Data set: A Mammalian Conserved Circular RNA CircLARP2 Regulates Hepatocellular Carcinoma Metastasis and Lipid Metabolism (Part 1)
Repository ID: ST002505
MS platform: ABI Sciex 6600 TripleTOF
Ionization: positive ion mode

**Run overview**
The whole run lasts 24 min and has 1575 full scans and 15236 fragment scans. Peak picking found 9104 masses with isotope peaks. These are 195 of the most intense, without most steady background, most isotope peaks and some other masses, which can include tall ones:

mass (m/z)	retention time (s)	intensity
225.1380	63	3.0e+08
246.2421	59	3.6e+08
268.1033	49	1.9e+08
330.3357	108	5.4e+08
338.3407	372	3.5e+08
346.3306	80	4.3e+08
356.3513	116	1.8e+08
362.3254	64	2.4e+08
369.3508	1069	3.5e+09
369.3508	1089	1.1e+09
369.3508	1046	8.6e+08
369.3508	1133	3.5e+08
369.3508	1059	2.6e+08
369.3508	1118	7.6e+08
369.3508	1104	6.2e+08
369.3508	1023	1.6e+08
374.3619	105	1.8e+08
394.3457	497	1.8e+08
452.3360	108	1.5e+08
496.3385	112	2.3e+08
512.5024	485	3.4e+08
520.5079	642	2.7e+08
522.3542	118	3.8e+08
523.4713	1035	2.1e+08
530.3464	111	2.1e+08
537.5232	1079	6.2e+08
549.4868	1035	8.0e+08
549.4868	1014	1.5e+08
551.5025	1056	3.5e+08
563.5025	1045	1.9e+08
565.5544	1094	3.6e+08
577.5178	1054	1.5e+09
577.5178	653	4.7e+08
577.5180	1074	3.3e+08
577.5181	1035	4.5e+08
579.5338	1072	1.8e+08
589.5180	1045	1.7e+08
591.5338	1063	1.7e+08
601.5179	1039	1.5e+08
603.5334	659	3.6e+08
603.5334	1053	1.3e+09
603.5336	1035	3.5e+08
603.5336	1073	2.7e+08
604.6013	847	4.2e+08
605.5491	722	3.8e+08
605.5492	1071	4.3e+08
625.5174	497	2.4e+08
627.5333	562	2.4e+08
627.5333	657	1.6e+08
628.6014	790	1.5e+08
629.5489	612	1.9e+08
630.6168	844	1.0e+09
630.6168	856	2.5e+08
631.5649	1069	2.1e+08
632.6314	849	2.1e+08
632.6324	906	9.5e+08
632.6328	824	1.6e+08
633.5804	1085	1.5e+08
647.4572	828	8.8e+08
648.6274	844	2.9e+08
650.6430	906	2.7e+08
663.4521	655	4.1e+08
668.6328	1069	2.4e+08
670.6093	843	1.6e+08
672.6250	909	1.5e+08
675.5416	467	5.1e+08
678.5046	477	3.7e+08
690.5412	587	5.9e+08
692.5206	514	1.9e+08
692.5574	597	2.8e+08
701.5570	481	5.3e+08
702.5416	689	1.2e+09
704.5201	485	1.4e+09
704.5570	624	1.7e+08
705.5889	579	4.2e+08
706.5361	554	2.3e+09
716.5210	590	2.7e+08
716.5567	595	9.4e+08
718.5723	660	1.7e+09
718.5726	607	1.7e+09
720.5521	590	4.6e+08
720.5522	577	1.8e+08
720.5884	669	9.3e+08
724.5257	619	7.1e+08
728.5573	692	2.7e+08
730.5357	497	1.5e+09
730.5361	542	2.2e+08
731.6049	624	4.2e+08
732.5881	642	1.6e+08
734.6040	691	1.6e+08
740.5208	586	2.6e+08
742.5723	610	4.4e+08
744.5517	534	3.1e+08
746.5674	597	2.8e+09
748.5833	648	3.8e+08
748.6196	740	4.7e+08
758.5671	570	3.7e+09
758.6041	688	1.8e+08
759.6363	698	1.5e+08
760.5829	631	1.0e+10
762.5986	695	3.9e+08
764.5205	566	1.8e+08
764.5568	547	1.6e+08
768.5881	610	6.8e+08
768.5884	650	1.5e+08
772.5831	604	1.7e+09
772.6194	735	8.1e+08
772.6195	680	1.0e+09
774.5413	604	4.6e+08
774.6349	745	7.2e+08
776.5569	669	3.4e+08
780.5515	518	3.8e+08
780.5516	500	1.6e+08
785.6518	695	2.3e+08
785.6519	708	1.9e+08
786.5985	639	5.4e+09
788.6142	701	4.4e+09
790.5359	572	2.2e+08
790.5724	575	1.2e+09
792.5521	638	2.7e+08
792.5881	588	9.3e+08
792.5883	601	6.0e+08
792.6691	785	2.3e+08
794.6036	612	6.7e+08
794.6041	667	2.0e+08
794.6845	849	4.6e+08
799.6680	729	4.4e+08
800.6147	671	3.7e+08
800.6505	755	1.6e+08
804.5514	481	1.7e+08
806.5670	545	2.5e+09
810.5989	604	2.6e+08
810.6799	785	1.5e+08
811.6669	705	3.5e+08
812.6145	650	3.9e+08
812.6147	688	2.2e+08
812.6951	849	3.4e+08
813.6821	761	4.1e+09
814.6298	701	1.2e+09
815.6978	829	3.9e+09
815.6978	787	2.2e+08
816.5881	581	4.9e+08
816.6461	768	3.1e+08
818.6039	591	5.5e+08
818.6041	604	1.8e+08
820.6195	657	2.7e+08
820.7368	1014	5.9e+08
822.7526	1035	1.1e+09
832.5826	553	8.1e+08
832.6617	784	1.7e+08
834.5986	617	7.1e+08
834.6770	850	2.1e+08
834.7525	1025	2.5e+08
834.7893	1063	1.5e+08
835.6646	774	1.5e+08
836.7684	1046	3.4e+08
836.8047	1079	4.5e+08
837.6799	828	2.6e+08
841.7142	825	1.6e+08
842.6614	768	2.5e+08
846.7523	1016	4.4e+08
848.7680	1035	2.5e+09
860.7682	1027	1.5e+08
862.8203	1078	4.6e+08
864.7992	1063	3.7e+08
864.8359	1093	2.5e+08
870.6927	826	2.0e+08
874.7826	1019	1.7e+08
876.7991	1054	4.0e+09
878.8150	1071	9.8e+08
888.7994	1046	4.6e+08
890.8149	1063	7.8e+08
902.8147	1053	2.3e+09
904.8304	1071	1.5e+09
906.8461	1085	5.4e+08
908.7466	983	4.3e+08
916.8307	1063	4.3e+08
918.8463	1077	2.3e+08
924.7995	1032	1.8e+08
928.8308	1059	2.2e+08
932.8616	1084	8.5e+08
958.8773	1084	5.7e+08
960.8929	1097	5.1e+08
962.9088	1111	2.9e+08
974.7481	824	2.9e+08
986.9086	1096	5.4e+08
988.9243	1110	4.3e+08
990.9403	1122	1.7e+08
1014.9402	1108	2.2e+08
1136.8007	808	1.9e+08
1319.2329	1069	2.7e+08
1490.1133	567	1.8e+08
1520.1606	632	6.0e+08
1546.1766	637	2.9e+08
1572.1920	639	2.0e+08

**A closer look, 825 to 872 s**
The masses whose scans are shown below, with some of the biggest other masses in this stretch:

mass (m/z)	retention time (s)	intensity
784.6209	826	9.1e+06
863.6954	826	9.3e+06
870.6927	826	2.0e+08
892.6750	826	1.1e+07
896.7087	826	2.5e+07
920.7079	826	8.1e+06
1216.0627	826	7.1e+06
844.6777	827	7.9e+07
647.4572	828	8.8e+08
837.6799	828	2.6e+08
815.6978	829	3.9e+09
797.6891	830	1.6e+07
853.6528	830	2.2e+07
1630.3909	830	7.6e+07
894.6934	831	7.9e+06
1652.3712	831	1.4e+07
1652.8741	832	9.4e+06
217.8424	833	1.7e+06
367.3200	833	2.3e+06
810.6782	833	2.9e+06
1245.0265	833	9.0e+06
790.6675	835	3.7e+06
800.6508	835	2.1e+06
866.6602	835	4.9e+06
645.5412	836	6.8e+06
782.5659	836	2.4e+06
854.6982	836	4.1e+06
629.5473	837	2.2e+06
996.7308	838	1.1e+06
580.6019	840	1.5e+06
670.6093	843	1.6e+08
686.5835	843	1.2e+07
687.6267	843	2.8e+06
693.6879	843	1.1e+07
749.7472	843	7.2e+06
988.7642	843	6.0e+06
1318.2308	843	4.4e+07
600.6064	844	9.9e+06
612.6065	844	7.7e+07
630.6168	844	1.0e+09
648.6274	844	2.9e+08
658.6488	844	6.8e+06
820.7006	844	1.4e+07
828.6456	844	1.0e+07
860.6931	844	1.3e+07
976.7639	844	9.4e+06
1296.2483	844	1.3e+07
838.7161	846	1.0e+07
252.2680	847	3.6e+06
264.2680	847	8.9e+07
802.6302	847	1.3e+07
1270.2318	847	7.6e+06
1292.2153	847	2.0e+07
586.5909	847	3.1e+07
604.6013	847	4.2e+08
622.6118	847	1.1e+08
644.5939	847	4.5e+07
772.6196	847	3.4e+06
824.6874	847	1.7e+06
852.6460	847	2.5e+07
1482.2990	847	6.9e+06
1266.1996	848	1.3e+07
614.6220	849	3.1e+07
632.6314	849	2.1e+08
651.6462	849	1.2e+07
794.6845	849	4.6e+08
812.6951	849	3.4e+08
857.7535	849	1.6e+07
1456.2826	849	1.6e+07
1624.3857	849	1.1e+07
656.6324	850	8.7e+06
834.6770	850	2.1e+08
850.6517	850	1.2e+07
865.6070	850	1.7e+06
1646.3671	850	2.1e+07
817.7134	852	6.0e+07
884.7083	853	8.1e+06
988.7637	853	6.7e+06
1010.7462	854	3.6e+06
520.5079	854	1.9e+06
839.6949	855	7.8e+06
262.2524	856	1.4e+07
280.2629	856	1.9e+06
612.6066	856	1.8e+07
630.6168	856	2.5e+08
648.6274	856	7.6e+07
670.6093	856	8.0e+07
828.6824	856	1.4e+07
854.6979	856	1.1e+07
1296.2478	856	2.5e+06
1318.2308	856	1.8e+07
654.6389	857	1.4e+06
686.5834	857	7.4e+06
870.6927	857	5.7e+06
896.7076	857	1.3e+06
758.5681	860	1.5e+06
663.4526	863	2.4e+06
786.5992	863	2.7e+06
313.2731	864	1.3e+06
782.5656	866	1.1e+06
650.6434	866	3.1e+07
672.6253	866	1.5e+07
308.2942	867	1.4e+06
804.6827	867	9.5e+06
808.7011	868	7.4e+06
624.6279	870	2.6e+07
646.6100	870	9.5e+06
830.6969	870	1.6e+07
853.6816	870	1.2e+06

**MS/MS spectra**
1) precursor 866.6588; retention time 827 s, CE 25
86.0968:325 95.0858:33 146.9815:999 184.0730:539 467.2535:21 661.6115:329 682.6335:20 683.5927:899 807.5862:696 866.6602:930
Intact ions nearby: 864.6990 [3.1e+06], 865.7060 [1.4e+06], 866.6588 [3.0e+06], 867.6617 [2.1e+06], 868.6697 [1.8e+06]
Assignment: [M+Na]+ of PC 40:1, C48H94NO8P. Another ion of the same compound would help confirm this. Confidence 0.91.
Assigned peaks:
  m/z 86.0968 C5H12N+
  m/z 146.9815 C2H5NaO4P+
  m/z 807.5862 C45H85NaO8P+ loss of C3H9N
  m/z 866.6602 C48H94NNaO8P+ precursor

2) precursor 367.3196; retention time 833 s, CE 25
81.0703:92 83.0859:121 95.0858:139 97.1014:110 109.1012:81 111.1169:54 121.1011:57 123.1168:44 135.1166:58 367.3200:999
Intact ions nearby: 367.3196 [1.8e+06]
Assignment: Ion formula C23H43O3+; adduct and structure open. Confidence 1.00. Class: Glycerolipids.
Assigned peaks:
  m/z 81.0703 C6H9+
  m/z 83.0859 C6H11+
  m/z 95.0858 C7H11+
  m/z 97.1014 C7H13+
  m/z 109.1012 C8H13+
  m/z 111.1169 C8H15+
  m/z 121.1011 C9H13+
  m/z 123.1168 C9H15+
  m/z 135.1166 C10H15+
  m/z 367.3200 C23H43O3+ precursor

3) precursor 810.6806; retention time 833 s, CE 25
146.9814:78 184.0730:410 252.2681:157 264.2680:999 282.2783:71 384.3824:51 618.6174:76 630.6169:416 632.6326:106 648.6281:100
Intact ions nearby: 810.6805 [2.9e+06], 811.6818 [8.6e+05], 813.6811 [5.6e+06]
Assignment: hexosylceramide; HexCer 18:1;O2/24:1; C48H91NO8; [M+H]+. Double-bond positions are not determined.
Assigned peaks:
  m/z 252.2681 C17H34N+
  m/z 264.2680 C18H34N+
  m/z 618.6174 C41H80NO2+
  m/z 630.6169 C42H80NO2+
  m/z 632.6326 C42H82NO2+
  m/z 648.6281 C42H82NO3+

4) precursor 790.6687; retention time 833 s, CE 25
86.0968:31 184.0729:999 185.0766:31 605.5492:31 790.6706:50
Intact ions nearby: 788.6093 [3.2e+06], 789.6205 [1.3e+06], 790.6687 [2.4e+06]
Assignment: ether phosphatidylcholine; PC O-37:0; C45H92NO7P; [M+H]+. Only the total of carbons and double bonds is known.
Assigned peaks:
  m/z 184.0729 C5H15NO4P+
  m/z 790.6706 C45H93NO7P+ precursor

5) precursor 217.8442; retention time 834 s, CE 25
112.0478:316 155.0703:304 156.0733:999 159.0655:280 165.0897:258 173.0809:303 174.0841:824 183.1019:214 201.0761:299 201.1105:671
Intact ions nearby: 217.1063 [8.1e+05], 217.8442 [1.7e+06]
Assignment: No annotation.

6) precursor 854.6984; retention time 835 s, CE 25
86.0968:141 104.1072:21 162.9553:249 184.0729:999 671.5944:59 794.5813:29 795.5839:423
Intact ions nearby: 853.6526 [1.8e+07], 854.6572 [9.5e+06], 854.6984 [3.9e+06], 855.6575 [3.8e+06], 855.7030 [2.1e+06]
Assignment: C50H97NO7P+; most likely C50H96NO7P as [M+H]+. No structure assigned. Confidence 0.97.
Assigned peaks:
  m/z 86.0968 C5H12N+
  m/z 184.0729 C5H15NO4P+

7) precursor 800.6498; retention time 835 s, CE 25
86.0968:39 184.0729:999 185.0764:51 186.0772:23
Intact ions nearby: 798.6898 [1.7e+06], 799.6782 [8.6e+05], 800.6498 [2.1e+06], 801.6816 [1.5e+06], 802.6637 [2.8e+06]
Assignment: Lipid: PC O-38:2 (C46H90NO7P, [M+H]+). Sum composition; the individual chains are not resolved.
Assigned peaks:
  m/z 184.0729 C5H15NO4P+

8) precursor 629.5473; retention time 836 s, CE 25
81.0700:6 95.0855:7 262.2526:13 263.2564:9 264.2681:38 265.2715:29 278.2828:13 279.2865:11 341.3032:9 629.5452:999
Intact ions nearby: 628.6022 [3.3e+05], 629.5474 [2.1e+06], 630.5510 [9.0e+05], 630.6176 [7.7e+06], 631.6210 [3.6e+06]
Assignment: Fragments with one fitting formula: 95.0855 C7H11+, 81.0700 C6H9+.

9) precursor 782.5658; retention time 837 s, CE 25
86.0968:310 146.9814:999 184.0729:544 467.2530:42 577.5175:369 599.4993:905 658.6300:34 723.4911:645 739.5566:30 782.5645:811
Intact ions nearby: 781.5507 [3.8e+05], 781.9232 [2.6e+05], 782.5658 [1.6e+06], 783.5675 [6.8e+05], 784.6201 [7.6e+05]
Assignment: [M+Na]+ of PC 34:1, C42H82NO8P. Confidence 0.96.
Assigned peaks:
  m/z 86.0968 C5H12N+
  m/z 146.9814 C2H5NaO4P+
  m/z 467.2530 C23H41NaO6P+
  m/z 577.5175 C35H70NaO4+
  m/z 782.5645 C42H82NNaO8P+ precursor

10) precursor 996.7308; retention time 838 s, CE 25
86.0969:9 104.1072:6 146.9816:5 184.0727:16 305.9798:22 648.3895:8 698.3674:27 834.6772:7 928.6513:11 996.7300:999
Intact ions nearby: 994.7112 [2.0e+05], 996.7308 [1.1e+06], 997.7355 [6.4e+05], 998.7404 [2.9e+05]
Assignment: Fragments with one fitting formula: 104.1072 C5H14NO+, 86.0969 C5H12N+. Commonly read as 104.1072 (choline), though other structures fit.

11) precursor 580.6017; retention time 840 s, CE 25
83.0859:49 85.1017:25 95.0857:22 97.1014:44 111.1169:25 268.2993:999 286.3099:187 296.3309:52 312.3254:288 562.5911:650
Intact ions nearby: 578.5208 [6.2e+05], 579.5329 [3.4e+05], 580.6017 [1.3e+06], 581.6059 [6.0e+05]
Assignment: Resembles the [M+H]+ spectrum of Cer 38:0;O2 (m/z 596.5976); the precursor differs by -O. Ion C38H78NO2+, neutral C38H77NO2. Most simply one oxygen fewer (a deoxy form), position undetermined. The formula is firmer than the structure.
Assigned peaks:
  m/z 95.0857 C7H11+
  m/z 97.1014 C7H13+
  m/z 111.1169 C8H15+
  m/z 268.2993 C18H38N+
  m/z 286.3099 C18H40NO+
  m/z 296.3309 C20H42N+
  m/z 312.3254 C20H42NO+
  m/z 562.5911 C38H76NO+ loss of H2O

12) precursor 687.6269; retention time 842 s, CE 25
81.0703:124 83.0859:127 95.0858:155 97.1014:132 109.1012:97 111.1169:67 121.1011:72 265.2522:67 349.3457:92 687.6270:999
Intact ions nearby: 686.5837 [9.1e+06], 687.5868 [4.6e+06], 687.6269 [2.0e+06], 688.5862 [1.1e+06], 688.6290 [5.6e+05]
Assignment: C45H83O4+; most likely C45H84O5 as [M+H-H2O]+. No structure assigned. Confidence 0.97.
Assigned peaks:
  m/z 81.0703 C6H9+
  m/z 83.0859 C6H11+
  m/z 95.0858 C7H11+
  m/z 97.1014 C7H13+
  m/z 109.1012 C8H13+
  m/z 111.1169 C8H15+
  m/z 121.1011 C9H13+
  m/z 265.2522 C18H33O+
  m/z 349.3457 C24H45O+
  m/z 687.6270 C45H83O4+ precursor

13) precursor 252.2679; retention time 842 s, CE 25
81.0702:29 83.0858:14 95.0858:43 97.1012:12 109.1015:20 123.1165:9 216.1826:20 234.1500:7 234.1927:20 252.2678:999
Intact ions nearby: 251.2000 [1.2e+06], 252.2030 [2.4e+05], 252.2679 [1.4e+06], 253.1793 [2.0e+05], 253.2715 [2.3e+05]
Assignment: Ion formula C17H34N+; adduct and structure open. Possibly formed in the source. Confidence 0.99.
Assigned peaks:
  m/z 81.0702 C6H9+
  m/z 83.0858 C6H11+
  m/z 95.0858 C7H11+
  m/z 97.1012 C7H13+
  m/z 109.1015 C8H13+
  m/z 123.1165 C9H15+
  m/z 252.2678 C17H34N+ precursor

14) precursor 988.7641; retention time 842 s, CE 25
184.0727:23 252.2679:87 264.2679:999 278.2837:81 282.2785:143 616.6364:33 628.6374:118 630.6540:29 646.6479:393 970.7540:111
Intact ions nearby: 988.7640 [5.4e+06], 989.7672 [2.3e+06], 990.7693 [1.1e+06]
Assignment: C55H106NO13+; most likely C55H105NO13 as [M+H]+. No structure assigned. Confidence 0.99.
Assigned peaks:
  m/z 252.2679 C17H34N+
  m/z 264.2679 C18H34N+
  m/z 278.2837 C19H36N+
  m/z 282.2785 C18H36NO+
  m/z 970.7540 C55H104NO12+ loss of H2O

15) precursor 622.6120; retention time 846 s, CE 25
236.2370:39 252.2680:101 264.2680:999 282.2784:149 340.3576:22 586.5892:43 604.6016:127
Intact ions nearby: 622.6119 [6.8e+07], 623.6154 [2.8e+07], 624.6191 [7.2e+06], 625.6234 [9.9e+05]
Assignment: Cer 18:1;O2/22:0, C40H79NO3, [M+H]+; ceramide by its class-specific fragments. Double-bond positions are not determined.
Assigned peaks:
  m/z 252.2680 C17H34N+
  m/z 264.2680 C18H34N+
  m/z 282.2784 C18H36NO+
  m/z 604.6016 C40H78NO2+ loss of H2O

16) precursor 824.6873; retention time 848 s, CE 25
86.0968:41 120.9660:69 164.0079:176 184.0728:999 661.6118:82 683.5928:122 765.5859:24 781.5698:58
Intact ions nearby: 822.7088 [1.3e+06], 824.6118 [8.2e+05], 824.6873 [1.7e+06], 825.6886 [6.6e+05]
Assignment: Ion formula probably C49H95NO6P+. Another ion of the same compound would help confirm this. Confidence 0.72.
Assigned peaks:
  m/z 86.0968 C5H12N+
  m/z 184.0728 C5H15NO4P+

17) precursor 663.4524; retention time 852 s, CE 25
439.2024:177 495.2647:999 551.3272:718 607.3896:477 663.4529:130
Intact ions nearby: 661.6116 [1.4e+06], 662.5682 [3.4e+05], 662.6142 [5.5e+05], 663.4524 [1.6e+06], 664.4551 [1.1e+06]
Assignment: Putatively Tris(2,4-di-tert-butylphenyl)phosphate (C42H63O4P, [M+H]+): CC(C)(C)c1ccc(OP(=O)(Oc2ccc(C(C)(C)C)cc2C(C)(C)C)Oc2ccc(C(C)(C)C)cc2C(C)(C)C)c(C(C)(C)C)c1.
Assigned peaks:
  m/z 439.2024 C26H32O4P+
  m/z 551.3272 C34H48O4P+
  m/z 607.3896 C38H56O4P+ loss of C4H8
  m/z 663.4529 C42H64O4P+ precursor

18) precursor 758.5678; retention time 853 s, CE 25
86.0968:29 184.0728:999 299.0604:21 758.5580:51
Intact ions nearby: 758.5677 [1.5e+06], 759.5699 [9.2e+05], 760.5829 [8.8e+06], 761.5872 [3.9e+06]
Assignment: phosphatidylcholine; PC 34:2; C42H80NO8P; [M+H]+. Sum composition; the individual chains are not resolved.
Assigned peaks:
  m/z 184.0728 C5H15NO4P+

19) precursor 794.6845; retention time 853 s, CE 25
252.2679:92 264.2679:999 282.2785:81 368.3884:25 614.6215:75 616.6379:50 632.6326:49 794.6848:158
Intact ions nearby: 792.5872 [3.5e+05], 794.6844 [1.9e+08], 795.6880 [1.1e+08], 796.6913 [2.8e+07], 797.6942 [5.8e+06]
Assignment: C48H92NO7+; most likely C48H93NO8 as [M+H-H2O]+. No structure assigned. Confidence 0.99. Class: Sphingolipids.
Assigned peaks:
  m/z 252.2679 C17H34N+
  m/z 264.2679 C18H34N+
  m/z 282.2785 C18H36NO+
  m/z 616.6379 C42H82NO+
  m/z 632.6326 C42H82NO2+
  m/z 794.6848 C48H92NO7+ precursor

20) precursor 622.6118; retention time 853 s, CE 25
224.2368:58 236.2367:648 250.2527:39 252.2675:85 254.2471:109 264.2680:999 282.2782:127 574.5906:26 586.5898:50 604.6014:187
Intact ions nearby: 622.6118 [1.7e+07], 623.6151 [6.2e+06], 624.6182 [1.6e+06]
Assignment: [M+H]+ of Cer 40:1;O2, C40H79NO3 (rule-based lipid annotation). Sum composition; the individual chains are not resolved.
Assigned peaks:
  m/z 224.2368 C15H30N+
  m/z 236.2367 C16H30N+
  m/z 254.2471 C16H32NO+
  m/z 264.2680 C18H34N+
  m/z 604.6014 C40H78NO2+ loss of H2O

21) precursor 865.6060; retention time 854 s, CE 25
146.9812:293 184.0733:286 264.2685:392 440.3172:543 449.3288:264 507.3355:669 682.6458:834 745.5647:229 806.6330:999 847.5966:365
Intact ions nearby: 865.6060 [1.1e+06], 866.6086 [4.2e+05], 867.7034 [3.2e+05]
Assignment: Mass differences fit H2O to 847.5966.

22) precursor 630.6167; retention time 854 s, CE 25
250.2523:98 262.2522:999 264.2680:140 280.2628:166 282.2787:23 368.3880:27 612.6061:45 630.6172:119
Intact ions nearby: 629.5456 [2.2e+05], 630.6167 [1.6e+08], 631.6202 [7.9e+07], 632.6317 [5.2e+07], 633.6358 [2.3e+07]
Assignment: C42H80NO2+; most likely C42H81NO3 as [M+H-H2O]+. No structure assigned. Confidence 1.00.
Assigned peaks:
  m/z 250.2523 C17H32N+
  m/z 262.2522 C18H32N+
  m/z 264.2680 C18H34N+
  m/z 280.2628 C18H34NO+
  m/z 630.6172 C42H80NO2+ precursor

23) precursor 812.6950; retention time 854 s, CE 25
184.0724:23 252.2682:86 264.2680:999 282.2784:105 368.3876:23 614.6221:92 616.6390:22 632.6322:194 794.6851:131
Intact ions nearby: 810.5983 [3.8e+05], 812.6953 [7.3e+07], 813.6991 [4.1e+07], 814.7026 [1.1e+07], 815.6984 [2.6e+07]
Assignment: Appears at about the same time as scan 19, and the two masses fit one molecule, C48H93NO8, as [M+H-H2O]+ there and [M+H]+ here. [M+H]+ of HexCer 18:1;O2/24:0, C48H93NO8 (rule-based lipid annotation). Double-bond positions are not determined.
Assigned peaks:
  m/z 252.2682 C17H34N+
  m/z 264.2680 C18H34N+
  m/z 282.2784 C18H36NO+
  m/z 614.6221 C42H80NO+
  m/z 794.6851 C48H92NO7+ loss of H2O

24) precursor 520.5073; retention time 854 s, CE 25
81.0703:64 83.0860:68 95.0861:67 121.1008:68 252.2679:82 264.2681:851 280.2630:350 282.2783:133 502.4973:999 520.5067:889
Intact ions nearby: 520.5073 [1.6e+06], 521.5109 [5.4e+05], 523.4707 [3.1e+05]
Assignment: Level 3: Cer 18:1;O2/16:0 | C34H67NO3 | [M+H-H2O]+. Double-bond positions are not determined.
Assigned peaks:
  m/z 81.0703 C6H9+
  m/z 83.0860 C6H11+
  m/z 95.0861 C7H11+
  m/z 121.1008 C9H13+
  m/z 252.2679 C17H34N+
  m/z 264.2681 C18H34N+
  m/z 280.2630 C18H34NO+
  m/z 502.4973 C34H64NO+ loss of H2O
  m/z 520.5067 C34H66NO2+ precursor

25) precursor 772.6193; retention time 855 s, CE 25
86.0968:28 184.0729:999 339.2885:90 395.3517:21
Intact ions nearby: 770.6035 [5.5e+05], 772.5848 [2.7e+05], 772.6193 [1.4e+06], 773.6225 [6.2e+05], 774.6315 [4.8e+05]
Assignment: [M+H]+ of PC O-36:2, C44H86NO7P (rule-based lipid annotation). Only the total of carbons and double bonds is known.
Assigned peaks:
  m/z 184.0729 C5H15NO4P+

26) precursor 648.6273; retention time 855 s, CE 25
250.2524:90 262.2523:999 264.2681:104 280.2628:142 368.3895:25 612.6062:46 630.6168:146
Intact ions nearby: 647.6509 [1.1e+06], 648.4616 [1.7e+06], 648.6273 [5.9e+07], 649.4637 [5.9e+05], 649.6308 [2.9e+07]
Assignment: Comes out with scan 22, and together they fit one molecule, C42H81NO3, as [M+H-H2O]+ there and [M+H]+ here. The ion is then C42H82NO3+.
Assigned peaks:
  m/z 250.2524 C17H32N+
  m/z 262.2523 C18H32N+
  m/z 264.2681 C18H34N+
  m/z 280.2628 C18H34NO+

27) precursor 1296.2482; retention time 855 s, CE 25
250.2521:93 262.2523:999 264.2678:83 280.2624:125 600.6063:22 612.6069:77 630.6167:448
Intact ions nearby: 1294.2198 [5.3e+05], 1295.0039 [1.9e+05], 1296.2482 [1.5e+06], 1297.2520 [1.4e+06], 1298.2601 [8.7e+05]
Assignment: Elutes with scan 22, and the two masses fit one molecule, C42H81NO3, as [M+H-H2O]+ there and [2M+H]+ here. The ion is then C84H163N2O6+.
Assigned peaks:
  m/z 262.2523 C18H32N+

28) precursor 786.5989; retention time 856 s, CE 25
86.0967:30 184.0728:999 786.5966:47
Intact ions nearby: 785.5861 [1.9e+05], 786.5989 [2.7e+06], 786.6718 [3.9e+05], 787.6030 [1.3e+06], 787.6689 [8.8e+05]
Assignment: Ion formula C44H85NO8P+; adduct and structure open. Confidence 1.00.
Assigned peaks:
  m/z 184.0728 C5H15NO4P+
  m/z 786.5966 C44H85NO8P+ precursor

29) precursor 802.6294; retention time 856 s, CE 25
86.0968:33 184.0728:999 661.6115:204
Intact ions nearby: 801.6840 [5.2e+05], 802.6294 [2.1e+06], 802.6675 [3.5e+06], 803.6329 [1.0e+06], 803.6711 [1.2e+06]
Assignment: Ion formula C45H89NO8P+; adduct and structure open. Confidence 0.99.
Assigned peaks:
  m/z 184.0728 C5H15NO4P+
  m/z 661.6115 C43H81O4+

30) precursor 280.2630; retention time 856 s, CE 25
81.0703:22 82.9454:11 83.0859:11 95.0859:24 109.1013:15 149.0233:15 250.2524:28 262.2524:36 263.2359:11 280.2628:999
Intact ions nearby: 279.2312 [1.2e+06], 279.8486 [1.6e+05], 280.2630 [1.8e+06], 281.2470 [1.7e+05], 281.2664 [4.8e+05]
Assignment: Comes out with scan 22, which has this ion among its fragments, so it may be a piece broken off in the ion source. Going by this scan only: Ion formula C18H34NO+; adduct and structure open. Confidence 1.00.
Assigned peaks:
  m/z 81.0703 C6H9+
  m/z 83.0859 C6H11+
  m/z 95.0859 C7H11+
  m/z 109.1013 C8H13+
  m/z 250.2524 C17H32N+ loss of CH2O
  m/z 262.2524 C18H32N+ loss of H2O
  m/z 280.2628 C18H34NO+ precursor

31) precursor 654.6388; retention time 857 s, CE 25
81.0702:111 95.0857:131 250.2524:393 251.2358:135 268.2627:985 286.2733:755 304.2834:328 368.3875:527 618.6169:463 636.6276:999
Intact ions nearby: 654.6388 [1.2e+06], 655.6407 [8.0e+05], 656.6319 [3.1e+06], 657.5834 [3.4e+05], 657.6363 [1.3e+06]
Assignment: C41H84NO4+; most likely C41H83NO4 as [M+H]+. No structure assigned.

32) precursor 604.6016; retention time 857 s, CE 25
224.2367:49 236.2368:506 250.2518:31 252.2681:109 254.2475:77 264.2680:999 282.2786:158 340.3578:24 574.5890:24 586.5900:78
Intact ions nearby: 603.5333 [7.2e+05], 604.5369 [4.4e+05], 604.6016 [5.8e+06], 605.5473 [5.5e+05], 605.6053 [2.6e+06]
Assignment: Comes out with scan 15, and together they fit one molecule, C40H79NO3, as [M+H]+ there and [M+H-H2O]+ here. The ion is then C40H78NO2+.
Assigned peaks:
  m/z 224.2367 C15H30N+
  m/z 236.2368 C16H30N+
  m/z 252.2681 C17H34N+
  m/z 254.2475 C16H32NO+
  m/z 264.2680 C18H34N+
  m/z 282.2786 C18H36NO+

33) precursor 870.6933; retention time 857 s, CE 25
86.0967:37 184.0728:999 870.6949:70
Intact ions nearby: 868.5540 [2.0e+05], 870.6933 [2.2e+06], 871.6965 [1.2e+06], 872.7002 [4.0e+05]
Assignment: C50H97NO8P+; most likely C50H96NO8P as [M+H]+. No structure assigned. Confidence 0.98.
Assigned peaks:
  m/z 184.0728 C5H15NO4P+
  m/z 870.6949 C50H97NO8P+ precursor

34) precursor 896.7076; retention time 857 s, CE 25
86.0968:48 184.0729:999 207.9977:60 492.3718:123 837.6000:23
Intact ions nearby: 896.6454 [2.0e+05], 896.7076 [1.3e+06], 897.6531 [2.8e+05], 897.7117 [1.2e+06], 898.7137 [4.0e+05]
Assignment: PC 44:3, C52H98NO8P, [M+H]+; phosphatidylcholine by its class-specific fragments.
Assigned peaks:
  m/z 86.0968 C5H12N+
  m/z 184.0729 C5H15NO4P+
  m/z 492.3718 C30H53O3P+•

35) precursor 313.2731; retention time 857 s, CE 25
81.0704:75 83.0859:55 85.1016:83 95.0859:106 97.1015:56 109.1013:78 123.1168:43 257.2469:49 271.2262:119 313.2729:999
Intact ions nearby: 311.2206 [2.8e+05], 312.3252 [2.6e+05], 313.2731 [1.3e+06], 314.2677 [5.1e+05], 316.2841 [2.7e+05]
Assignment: Ion formula C19H37O3+; adduct and structure open. Confidence 1.00.
Assigned peaks:
  m/z 81.0704 C6H9+
  m/z 83.0859 C6H11+
  m/z 85.1016 C6H13+
  m/z 95.0859 C7H11+
  m/z 97.1015 C7H13+
  m/z 109.1013 C8H13+
  m/z 123.1168 C9H15+
  m/z 257.2469 C16H33O2+ loss of C3H4O
  m/z 271.2262 C16H31O3+ loss of C3H6
  m/z 313.2729 C19H37O3+ precursor

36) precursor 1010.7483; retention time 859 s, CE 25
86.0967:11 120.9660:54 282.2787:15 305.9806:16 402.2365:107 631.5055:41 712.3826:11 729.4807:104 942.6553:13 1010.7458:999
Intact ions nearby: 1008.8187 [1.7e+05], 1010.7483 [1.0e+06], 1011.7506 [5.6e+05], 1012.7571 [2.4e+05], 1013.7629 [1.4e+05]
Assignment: Ion formula C55H105NNaO13+; adduct and structure open. Another ion of the same compound would help confirm this.

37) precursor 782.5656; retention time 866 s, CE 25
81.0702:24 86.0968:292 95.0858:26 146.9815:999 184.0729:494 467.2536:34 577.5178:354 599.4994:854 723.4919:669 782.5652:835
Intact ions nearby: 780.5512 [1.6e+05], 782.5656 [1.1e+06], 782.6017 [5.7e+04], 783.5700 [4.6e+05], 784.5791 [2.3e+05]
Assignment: [M+Na]+ of PC 34:1, C42H82NO8P. Confidence 0.96.
Assigned peaks:
  m/z 86.0968 C5H12N+
  m/z 146.9815 C2H5NaO4P+
  m/z 723.4919 C39H73NaO8P+ loss of C3H9N
  m/z 782.5652 C42H82NNaO8P+ precursor

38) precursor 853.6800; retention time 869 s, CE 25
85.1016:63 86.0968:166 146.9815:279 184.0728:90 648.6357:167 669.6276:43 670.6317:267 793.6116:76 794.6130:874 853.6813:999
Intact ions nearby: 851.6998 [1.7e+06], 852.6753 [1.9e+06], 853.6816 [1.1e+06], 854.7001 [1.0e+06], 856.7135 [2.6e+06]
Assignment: Ion formula probably C48H96NNaO7P+. The selected precursor is its M+1 isotope peak.

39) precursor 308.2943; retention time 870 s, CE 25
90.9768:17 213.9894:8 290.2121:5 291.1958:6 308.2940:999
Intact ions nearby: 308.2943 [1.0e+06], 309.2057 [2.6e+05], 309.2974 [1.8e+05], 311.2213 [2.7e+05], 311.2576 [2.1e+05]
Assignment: Ion formula probably C20H38NO+.

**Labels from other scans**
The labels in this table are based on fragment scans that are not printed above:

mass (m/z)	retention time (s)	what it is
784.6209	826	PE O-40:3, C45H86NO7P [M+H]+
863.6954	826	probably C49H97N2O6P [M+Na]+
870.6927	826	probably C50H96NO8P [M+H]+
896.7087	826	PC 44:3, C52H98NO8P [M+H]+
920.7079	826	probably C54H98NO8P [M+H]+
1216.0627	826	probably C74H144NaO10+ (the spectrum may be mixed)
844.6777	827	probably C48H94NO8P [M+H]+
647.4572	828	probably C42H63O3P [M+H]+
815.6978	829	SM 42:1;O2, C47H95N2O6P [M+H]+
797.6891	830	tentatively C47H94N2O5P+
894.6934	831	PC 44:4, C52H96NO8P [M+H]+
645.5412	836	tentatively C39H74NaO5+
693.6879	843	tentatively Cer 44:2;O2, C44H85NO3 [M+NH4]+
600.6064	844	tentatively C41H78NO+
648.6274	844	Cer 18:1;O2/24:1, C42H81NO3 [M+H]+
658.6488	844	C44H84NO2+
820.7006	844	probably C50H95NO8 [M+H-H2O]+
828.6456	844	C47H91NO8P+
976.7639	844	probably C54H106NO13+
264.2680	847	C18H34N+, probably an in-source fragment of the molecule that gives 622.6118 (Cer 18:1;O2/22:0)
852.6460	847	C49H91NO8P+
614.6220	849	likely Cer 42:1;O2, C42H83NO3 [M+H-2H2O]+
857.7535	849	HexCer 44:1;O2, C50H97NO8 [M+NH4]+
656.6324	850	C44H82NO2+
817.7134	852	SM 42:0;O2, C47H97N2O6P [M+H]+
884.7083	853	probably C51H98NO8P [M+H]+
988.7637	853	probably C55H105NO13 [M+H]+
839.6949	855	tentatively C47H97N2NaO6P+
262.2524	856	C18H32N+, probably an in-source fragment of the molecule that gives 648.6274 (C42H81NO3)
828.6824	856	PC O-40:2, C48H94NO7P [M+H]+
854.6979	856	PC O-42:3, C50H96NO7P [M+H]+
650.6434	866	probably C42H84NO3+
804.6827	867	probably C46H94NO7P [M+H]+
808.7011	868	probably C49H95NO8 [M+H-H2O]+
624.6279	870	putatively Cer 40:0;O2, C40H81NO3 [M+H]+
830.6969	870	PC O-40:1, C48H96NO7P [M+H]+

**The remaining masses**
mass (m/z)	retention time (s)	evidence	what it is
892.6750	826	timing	probably [M+Na]+ of the molecule that gives 870.6927 (C50H96NO8P)
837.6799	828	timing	probably [M+Na]+ of the molecule that gives 815.6978 (SM 42:1;O2)
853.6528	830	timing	probably [M+K]+ of the molecule that gives 815.6978 (SM 42:1;O2)
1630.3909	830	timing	probably [2M+H]+ of the molecule that gives 815.6978 (SM 42:1;O2)
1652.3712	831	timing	probably [2M+Na]+ of the molecule that gives 815.6978 (SM 42:1;O2)
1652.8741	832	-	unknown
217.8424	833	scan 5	unknown
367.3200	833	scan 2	C23H43O3+
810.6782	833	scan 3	HexCer 18:1;O2/24:1, C48H91NO8 [M+H]+
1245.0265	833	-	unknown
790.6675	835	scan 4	PC O-37:0, C45H92NO7P [M+H]+
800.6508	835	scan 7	PC O-38:2, C46H90NO7P [M+H]+
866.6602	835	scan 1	likely PC 40:1, C48H94NO8P [M+Na]+
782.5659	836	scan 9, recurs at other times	PC 34:1, C42H82NO8P [M+Na]+ (perhaps background, or a peak's tail)
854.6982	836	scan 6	probably C50H96NO7P [M+H]+
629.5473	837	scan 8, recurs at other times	unknown (perhaps background, or a peak's tail)
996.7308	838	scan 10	unknown
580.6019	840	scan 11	probably C38H77NO2 [M+H]+
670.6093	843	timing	probably [M+Na]+ of the molecule that gives 648.6274 (Cer 18:1;O2/24:1)
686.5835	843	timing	probably [M+K]+ of the molecule that gives 648.6274 (Cer 18:1;O2/24:1)
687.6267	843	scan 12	probably C45H84O5 [M+H-H2O]+
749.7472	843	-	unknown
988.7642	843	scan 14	probably C55H105NO13 [M+H]+
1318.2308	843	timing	probably [2M+Na]+ of the molecule that gives 648.6274 (Cer 18:1;O2/24:1)
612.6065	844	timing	probably [M+H-2H2O]+ of the molecule that gives 648.6274 (Cer 18:1;O2/24:1)
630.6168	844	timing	probably [M+H-H2O]+ of the molecule that gives 648.6274 (Cer 18:1;O2/24:1)
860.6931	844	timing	probably [M+Na]+ of the molecule that gives 820.7006 (C50H95NO8)
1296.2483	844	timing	probably [2M+H]+ of the molecule that gives 648.6274 (Cer 18:1;O2/24:1)
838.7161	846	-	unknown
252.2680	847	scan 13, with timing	C17H34N+, probably an in-source fragment of the molecule that gives 622.6118 (Cer 18:1;O2/22:0)
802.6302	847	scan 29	C45H89NO8P+
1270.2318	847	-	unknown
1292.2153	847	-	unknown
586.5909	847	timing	probably [M+H-2H2O]+ of the molecule that gives 622.6118 (Cer 18:1;O2/22:0)
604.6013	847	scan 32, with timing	probably [M+H-H2O]+ of the molecule that gives 622.6118 (Cer 18:1;O2/22:0)
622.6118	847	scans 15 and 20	Cer 18:1;O2/22:0, C40H79NO3 [M+H]+
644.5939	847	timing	probably [M+Na]+ of the molecule that gives 622.6118 (Cer 18:1;O2/22:0)
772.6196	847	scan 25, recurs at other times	PC O-36:2, C44H86NO7P [M+H]+ (perhaps background, or a peak's tail)
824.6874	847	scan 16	tentatively C49H95NO6P+
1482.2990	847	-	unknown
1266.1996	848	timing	probably [2M+Na]+ of the molecule that gives 622.6118 (Cer 18:1;O2/22:0)
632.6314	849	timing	probably [M+H-H2O]+ of the molecule that gives 614.6220 (likely Cer 42:1;O2)
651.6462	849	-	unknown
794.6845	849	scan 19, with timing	probably [M+H-H2O]+ of the molecule that gives 812.6951 (HexCer 18:1;O2/24:0)
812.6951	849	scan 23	HexCer 18:1;O2/24:0, C48H93NO8 [M+H]+
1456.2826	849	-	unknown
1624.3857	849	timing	probably [2M+H]+ of the molecule that gives 812.6951 (HexCer 18:1;O2/24:0)
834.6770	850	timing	probably [M+Na]+ of the molecule that gives 812.6951 (HexCer 18:1;O2/24:0)
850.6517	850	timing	probably [M+K]+ of the molecule that gives 812.6951 (HexCer 18:1;O2/24:0)
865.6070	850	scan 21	unknown
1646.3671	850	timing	probably [2M+Na]+ of the molecule that gives 812.6951 (HexCer 18:1;O2/24:0)
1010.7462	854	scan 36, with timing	probably [M+Na]+ of the molecule that gives 988.7637 (C55H105NO13)
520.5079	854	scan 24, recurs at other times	Cer 18:1;O2/16:0, C34H67NO3 [M+H-H2O]+ (perhaps background, or a peak's tail)
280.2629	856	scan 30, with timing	C18H34NO+, probably an in-source fragment of the molecule that gives 648.6274 (C42H81NO3)
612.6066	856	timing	probably [M+H-2H2O]+ of the molecule that gives 648.6274 (C42H81NO3)
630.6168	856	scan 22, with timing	probably [M+H-H2O]+ of the molecule that gives 648.6274 (C42H81NO3)
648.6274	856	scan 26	probably C42H81NO3 [M+H]+
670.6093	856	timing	probably [M+Na]+ of the molecule that gives 648.6274 (C42H81NO3)
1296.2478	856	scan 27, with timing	probably [2M+H]+ of the molecule that gives 648.6274 (C42H81NO3)
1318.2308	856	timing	probably [2M+Na]+ of the molecule that gives 648.6274 (C42H81NO3)
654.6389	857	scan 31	probably C41H83NO4 [M+H]+
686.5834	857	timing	probably [M+K]+ of the molecule that gives 648.6274 (C42H81NO3)
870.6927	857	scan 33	probably C50H96NO8P [M+H]+
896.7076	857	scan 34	PC 44:3, C52H98NO8P [M+H]+
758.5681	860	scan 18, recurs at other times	PC 34:2, C42H80NO8P [M+H]+ (perhaps background, or a peak's tail)
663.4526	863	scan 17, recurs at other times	putatively Tris(2,4-di-tert-butylphenyl)phosphate, C42H63O4P [M+H]+, usually a lab contaminant (perhaps background, or a peak's tail)
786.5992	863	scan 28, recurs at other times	C44H85NO8P+ (perhaps background, or a peak's tail)
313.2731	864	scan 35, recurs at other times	C19H37O3+ (perhaps background, or a peak's tail)
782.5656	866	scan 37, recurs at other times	PC 34:1, C42H82NO8P [M+Na]+ (perhaps background, or a peak's tail)
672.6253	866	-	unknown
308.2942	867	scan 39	tentatively C20H38NO+
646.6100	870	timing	probably [M+Na]+ of the molecule that gives 624.6279 (putatively Cer 40:0;O2)
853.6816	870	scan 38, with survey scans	probably an isotope peak of 852.6769

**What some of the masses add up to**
- At 826 s, 2 masses probably come from one molecule, C50H96NO8P: 870.6927 [M+H]+ and 892.6750 [M+Na]+.
- At 829 s, 5 masses probably come from one molecule, SM 42:1;O2 (C47H95N2O6P): 815.6978 [M+H]+, 837.6799 [M+Na]+, 853.6528 [M+K]+, 1630.3909 [2M+H]+ and 1652.3712 [2M+Na]+.
- At 844 s, 7 masses probably come from one molecule, Cer 18:1;O2/24:1 (C42H81NO3): 648.6274 [M+H]+, 670.6093 [M+Na]+, 686.5835 [M+K]+, 630.6168 [M+H-H2O]+, 612.6065 [M+H-2H2O]+, 1296.2483 [2M+H]+ and 1318.2308 [2M+Na]+.
- At 844 s, 2 masses probably come from one molecule, C50H95NO8: 820.7006 [M+H-H2O]+ and 860.6931 [M+Na]+.
- At 847 s, 7 masses probably come from one molecule, Cer 18:1;O2/22:0 (C40H79NO3): 622.6118 [M+H]+, 644.5939 [M+Na]+, 604.6013 [M+H-H2O]+, 586.5909 [M+H-2H2O]+, 1266.1996 [2M+Na]+, 252.2680 fragment and 264.2680 fragment.
- At 849 s, 6 masses probably come from one molecule, HexCer 18:1;O2/24:0 (C48H93NO8): 812.6951 [M+H]+, 834.6770 [M+Na]+, 850.6517 [M+K]+, 794.6845 [M+H-H2O]+, 1624.3857 [2M+H]+ and 1646.3671 [2M+Na]+.
- At 849 s, 2 masses probably come from one molecule, likely Cer 42:1;O2 (C42H83NO3): 614.6220 [M+H-2H2O]+ and 632.6314 [M+H-H2O]+.
- At 853 s, 2 masses probably come from one molecule, C55H105NO13: 988.7637 [M+H]+ and 1010.7462 [M+Na]+.
- At 856 s, 9 masses probably come from one molecule, C42H81NO3: 648.6274 [M+H]+, 670.6093 [M+Na]+, 686.5834 [M+K]+, 630.6168 [M+H-H2O]+, 612.6066 [M+H-2H2O]+, 1296.2478 [2M+H]+, 1318.2308 [2M+Na]+, 262.2524 fragment and 280.2629 fragment.
- At 870 s, 2 masses probably come from one molecule, putatively Cer 40:0;O2 (C40H81NO3): 624.6279 [M+H]+ and 646.6100 [M+Na]+.